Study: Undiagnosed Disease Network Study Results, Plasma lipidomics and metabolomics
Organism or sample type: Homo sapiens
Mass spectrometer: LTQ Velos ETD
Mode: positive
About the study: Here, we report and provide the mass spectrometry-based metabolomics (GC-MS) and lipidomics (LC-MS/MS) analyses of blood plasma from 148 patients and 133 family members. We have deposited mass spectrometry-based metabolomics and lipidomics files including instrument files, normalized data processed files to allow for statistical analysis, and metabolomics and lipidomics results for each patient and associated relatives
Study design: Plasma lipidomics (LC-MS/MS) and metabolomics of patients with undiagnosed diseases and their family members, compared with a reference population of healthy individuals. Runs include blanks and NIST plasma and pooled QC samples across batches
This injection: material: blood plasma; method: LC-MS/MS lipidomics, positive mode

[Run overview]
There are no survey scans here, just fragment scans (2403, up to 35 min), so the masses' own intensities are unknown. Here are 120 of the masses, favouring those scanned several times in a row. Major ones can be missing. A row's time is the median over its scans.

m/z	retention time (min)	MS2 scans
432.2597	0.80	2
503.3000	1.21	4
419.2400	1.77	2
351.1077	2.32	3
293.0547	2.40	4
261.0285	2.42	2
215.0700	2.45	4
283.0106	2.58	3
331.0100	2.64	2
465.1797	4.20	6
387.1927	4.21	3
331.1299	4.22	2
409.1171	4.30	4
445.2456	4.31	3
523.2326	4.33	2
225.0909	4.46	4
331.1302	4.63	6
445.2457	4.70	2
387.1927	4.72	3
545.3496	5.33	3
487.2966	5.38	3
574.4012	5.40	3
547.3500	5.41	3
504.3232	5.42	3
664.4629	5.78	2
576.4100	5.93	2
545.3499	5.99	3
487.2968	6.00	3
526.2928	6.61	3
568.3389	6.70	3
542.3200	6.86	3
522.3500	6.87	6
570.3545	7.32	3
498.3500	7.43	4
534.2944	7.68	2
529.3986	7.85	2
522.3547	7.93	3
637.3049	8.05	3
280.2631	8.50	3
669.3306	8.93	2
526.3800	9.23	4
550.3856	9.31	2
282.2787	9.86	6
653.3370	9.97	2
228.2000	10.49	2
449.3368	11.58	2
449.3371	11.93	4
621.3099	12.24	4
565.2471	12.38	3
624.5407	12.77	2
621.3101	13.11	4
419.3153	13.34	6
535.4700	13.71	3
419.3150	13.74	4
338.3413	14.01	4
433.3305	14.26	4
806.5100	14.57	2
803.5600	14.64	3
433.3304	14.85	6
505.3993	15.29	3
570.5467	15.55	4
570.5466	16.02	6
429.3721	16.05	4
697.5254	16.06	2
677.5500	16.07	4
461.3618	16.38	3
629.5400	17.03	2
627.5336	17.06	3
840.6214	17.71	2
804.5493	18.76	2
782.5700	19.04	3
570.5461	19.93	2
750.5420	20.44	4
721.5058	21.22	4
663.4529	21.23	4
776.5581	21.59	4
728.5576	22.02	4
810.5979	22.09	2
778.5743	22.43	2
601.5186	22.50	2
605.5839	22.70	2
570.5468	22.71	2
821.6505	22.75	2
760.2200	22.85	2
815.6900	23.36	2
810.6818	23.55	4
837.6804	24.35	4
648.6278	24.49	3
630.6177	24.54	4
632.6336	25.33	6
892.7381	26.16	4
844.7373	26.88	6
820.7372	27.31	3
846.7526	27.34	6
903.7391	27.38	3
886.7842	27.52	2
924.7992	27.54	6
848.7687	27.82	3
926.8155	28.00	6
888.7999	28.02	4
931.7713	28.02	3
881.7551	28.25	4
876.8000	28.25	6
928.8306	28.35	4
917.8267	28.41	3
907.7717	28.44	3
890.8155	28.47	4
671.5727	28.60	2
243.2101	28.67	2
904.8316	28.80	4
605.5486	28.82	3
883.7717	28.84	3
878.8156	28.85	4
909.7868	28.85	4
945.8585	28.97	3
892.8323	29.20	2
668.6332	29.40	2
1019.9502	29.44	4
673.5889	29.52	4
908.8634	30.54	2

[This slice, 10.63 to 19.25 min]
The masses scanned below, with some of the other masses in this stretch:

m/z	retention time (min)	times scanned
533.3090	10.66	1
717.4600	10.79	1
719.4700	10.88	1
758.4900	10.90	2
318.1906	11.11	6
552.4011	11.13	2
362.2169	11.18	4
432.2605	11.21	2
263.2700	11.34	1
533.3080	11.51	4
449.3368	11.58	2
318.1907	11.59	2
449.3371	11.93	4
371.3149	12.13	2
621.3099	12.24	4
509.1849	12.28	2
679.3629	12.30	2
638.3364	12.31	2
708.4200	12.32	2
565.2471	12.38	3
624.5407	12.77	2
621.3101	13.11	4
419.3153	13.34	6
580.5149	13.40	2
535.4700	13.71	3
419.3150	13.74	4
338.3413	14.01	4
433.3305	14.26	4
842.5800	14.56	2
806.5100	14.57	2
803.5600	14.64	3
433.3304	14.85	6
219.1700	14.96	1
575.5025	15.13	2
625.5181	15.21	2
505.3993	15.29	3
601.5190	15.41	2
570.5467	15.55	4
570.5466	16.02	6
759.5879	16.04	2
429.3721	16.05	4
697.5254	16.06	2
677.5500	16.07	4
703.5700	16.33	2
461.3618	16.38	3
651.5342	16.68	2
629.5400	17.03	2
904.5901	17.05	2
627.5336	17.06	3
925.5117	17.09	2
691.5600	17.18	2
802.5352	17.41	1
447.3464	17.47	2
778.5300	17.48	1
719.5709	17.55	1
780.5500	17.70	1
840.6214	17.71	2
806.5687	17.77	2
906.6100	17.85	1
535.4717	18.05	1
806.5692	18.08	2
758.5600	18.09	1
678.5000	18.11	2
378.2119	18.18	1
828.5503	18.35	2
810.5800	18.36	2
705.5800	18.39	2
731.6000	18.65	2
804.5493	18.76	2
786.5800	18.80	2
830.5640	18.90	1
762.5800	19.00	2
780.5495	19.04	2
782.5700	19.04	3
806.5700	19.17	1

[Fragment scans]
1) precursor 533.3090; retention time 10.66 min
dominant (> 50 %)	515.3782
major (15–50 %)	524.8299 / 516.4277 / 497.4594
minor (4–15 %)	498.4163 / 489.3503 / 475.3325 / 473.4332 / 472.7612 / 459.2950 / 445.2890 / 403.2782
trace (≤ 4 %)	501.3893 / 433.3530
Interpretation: Ion formula probably C30H45O8+. This scan alone may not settle the call. Some main peaks are unassigned, so the spectrum may be mixed.

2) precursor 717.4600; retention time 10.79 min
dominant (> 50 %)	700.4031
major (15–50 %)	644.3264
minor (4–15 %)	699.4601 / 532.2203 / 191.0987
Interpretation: Ion formula probably C42H61N4O6+. This scan alone may not settle the call. Some main peaks are unassigned, so the spectrum may be mixed.

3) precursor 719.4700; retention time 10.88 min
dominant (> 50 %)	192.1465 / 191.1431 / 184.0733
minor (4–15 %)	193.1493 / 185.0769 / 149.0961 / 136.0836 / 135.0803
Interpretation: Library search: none. Formula: undetermined. By mass alone: 149.0961 C10H13O+, 135.0803 C9H11O+.

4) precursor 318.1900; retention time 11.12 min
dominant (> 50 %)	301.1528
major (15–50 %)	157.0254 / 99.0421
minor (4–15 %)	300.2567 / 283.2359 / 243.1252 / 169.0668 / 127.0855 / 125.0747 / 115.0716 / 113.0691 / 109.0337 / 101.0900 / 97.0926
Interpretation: The ion is C15H28NO6+. This scan alone may not settle the call.

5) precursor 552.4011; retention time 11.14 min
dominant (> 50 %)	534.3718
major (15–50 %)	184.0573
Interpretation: The ion is C28H59NO7P+. This scan alone may not settle the call.

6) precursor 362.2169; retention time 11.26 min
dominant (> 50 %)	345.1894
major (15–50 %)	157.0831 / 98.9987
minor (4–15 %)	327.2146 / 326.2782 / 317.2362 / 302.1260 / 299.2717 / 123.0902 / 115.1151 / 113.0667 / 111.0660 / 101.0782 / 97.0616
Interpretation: The ion is C17H32NO7+. This scan alone may not settle the call.

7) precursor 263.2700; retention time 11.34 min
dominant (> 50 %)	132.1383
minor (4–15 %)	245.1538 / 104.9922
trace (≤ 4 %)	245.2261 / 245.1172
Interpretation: Ion formula probably C14H35N2O2+. (p = 0.74)

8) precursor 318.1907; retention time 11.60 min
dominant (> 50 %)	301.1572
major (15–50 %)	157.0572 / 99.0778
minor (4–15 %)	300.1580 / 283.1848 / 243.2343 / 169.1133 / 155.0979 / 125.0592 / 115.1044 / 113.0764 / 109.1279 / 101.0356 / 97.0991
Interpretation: Ion formula probably C15H28NO6+. This scan alone may not settle the call. Some main peaks are unassigned, so the spectrum may be mixed.

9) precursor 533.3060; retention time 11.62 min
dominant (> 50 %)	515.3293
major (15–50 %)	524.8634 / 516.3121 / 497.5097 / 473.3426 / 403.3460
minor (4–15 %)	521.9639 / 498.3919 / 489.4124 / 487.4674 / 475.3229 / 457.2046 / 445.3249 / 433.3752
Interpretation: Ion formula probably C28H46NaO8+. This scan alone may not settle the call. Some main peaks are unassigned, so the spectrum may be mixed.

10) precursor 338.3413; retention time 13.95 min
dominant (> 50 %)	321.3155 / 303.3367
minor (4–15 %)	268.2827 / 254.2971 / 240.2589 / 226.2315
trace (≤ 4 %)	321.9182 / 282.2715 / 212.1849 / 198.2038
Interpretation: The ion is C22H44NO+. (p = 0.90)

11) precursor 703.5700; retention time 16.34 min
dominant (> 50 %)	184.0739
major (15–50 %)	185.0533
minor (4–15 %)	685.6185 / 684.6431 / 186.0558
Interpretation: sphingomyelin; SM 34:1;O2; C39H79N2O6P; [M+H]+.

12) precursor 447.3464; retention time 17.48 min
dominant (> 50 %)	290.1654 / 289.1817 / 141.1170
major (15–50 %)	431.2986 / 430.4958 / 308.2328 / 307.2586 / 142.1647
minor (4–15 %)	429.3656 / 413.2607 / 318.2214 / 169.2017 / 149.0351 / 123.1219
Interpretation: Ion formula probably C28H47O4+. Some main peaks are unassigned, so the spectrum may be mixed.

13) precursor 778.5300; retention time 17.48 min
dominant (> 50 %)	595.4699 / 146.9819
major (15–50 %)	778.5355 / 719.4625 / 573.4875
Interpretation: Ion formula probably C42H78NNaO8P+. (p = 0.51)

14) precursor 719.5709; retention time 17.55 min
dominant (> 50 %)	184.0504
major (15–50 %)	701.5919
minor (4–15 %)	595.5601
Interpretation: Tentatively the lipid SM 34:1;O3 (C39H79N2O7P, [M+H]+). This scan alone may not settle the call. (p = 0.67)

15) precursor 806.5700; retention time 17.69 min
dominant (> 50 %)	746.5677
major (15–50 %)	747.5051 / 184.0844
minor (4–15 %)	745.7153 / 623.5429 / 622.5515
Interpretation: Ion formula probably C46H81NO8P+. This scan alone may not settle the call.

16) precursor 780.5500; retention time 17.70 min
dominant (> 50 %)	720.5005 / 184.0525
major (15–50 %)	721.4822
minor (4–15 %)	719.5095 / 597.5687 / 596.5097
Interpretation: Ion formula probably C44H79NO8P+. This scan alone may not settle the call. (p = 0.77)

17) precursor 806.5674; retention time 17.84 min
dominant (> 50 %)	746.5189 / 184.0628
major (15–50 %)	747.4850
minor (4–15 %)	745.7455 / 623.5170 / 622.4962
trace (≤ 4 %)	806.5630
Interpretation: Ion formula probably C46H81NO8P+. This scan alone may not settle the call.

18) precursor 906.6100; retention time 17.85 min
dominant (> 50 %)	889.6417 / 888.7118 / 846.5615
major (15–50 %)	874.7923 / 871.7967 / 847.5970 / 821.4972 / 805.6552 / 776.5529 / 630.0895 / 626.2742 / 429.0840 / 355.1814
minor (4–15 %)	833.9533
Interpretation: Ion formula probably C47H89NO13P+. This ion alone may not settle the call.

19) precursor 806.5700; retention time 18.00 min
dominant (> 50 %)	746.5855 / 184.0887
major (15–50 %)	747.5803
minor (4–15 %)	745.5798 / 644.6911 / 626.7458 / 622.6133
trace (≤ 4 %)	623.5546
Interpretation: Tentatively the lipid PC 38:6 (C46H80NO8P, [M+H]+). This scan alone may not settle the call. (p = 0.59)

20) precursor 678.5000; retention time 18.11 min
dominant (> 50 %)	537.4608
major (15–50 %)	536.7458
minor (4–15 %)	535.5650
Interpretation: Ion formula probably C44H69ClNO2+. This scan alone may not settle the call. Some main peaks are unassigned, so the spectrum may be mixed.

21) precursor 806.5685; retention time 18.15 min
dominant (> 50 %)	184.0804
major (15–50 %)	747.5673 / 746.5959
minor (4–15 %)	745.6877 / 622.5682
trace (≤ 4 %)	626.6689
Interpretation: Ion formula probably C46H81NO8P+. This scan alone may not settle the call.

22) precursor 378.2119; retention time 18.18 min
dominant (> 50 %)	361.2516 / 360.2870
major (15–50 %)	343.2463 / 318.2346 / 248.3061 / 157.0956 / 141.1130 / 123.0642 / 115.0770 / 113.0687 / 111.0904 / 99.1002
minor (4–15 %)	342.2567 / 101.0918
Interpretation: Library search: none. Formula: undetermined. By mass alone: 141.1130 C6H13N4+.

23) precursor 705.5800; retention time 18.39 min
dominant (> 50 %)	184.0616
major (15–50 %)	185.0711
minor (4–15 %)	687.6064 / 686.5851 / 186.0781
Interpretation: Ion formula probably C40H82O7P+. This scan alone may not settle the call. Some main peaks are unassigned, so the spectrum may be mixed.

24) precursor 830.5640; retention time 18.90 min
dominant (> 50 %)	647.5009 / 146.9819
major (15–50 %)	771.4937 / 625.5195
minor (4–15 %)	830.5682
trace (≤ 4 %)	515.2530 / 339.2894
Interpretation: C46H82NNaO8P+; most likely C46H82NO8P as [M+Na]+. No structure assigned. (p = 0.78) Likely class: Glycerophospholipids.

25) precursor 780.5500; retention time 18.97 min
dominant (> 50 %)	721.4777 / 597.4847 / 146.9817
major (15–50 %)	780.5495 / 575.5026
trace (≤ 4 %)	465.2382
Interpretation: C42H80NNaO8P+; most likely C42H80NO8P as [M+Na]+. No structure assigned. (p = 0.82)

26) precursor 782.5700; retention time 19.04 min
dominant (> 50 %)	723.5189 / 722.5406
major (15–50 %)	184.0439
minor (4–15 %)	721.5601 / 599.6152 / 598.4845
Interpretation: Tentatively the lipid PC 36:4 (C44H80NO8P, [M+H]+). (p = 0.59)

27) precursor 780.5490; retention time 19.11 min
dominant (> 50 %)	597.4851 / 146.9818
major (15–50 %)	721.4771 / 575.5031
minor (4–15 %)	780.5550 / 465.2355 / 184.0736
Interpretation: C42H80NNaO8P+; most likely C42H80NO8P as [M+Na]+. No structure assigned. (p = 0.83)

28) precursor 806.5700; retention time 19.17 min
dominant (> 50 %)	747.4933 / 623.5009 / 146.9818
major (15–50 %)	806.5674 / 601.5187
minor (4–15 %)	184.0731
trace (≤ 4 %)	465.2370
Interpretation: Probably PC 36:3, C44H82NO8P, as [M+Na]+. (p = 0.84)

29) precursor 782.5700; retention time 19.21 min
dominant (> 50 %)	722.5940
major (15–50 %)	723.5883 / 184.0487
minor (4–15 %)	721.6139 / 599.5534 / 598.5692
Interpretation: Ion formula probably C44H81NO8P+.

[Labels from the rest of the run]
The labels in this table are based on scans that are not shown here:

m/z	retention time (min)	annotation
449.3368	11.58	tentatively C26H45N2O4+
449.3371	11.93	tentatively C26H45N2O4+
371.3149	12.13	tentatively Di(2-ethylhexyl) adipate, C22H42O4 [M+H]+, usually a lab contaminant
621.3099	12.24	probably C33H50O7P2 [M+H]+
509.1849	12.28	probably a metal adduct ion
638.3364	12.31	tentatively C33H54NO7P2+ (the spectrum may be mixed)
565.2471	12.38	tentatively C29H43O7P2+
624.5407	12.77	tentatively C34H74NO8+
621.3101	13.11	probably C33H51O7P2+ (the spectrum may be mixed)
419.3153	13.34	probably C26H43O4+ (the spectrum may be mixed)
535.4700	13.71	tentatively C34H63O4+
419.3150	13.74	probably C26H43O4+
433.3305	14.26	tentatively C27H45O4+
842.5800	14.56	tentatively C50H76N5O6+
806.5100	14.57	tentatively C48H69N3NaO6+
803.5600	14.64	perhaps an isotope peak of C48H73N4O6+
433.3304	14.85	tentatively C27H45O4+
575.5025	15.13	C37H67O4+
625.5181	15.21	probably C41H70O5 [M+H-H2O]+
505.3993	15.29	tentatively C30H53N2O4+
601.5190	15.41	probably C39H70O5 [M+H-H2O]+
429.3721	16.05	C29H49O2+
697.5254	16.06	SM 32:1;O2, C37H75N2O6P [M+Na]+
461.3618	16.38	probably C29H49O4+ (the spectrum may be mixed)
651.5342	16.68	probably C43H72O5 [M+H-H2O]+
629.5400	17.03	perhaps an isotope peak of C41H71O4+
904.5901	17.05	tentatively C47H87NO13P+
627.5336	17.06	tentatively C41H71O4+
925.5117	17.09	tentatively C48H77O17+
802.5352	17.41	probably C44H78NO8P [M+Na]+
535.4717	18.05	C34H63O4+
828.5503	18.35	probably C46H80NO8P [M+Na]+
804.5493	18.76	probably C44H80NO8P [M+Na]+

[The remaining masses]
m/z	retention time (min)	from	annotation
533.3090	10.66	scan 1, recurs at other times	tentatively C30H45O8+ (the spectrum may be mixed) (perhaps background, or a peak's tail)
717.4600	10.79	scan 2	tentatively C42H61N4O6+ (the spectrum may be mixed)
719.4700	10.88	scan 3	unknown
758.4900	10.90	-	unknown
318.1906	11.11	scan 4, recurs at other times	probably C15H28NO6+ (perhaps background, or a peak's tail)
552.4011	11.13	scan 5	probably C28H59NO7P+
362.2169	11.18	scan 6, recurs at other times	probably C17H32NO7+ (perhaps background, or a peak's tail)
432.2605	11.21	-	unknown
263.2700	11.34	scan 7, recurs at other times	tentatively C14H35N2O2+ (perhaps background, or a peak's tail)
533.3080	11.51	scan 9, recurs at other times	tentatively C28H46NaO8+ (the spectrum may be mixed) (perhaps background, or a peak's tail)
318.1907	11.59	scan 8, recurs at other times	tentatively C15H28NO6+ (the spectrum may be mixed) (perhaps background, or a peak's tail)
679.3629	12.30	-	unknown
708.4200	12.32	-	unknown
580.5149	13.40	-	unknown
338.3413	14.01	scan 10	C22H44NO+
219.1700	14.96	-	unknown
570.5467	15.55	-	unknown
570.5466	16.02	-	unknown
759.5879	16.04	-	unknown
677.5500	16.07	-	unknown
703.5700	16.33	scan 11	SM 34:1;O2, C39H79N2O6P [M+H]+
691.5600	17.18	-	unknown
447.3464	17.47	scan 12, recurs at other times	tentatively C28H47O4+ (the spectrum may be mixed) (perhaps background, or a peak's tail)
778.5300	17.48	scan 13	tentatively C42H78NNaO8P+
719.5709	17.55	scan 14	tentatively SM 34:1;O3, C39H79N2O7P [M+H]+
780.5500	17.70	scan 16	tentatively C44H79NO8P+
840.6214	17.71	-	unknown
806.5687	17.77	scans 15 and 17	tentatively C46H81NO8P+
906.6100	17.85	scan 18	tentatively C47H89NO13P+
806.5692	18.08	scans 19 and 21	tentatively PC 38:6, C46H80NO8P [M+H]+
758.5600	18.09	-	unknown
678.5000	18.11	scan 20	tentatively C44H69ClNO2+ (the spectrum may be mixed)
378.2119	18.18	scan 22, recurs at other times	unknown (perhaps background, or a peak's tail)
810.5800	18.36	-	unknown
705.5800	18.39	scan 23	tentatively C40H82O7P+ (the spectrum may be mixed)
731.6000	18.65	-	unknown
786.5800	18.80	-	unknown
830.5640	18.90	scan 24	probably C46H82NO8P [M+Na]+
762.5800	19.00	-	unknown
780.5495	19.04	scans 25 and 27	probably C42H80NO8P [M+Na]+
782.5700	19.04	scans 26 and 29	tentatively PC 36:4, C44H80NO8P [M+H]+
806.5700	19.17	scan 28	likely PC 36:3, C44H82NO8P [M+Na]+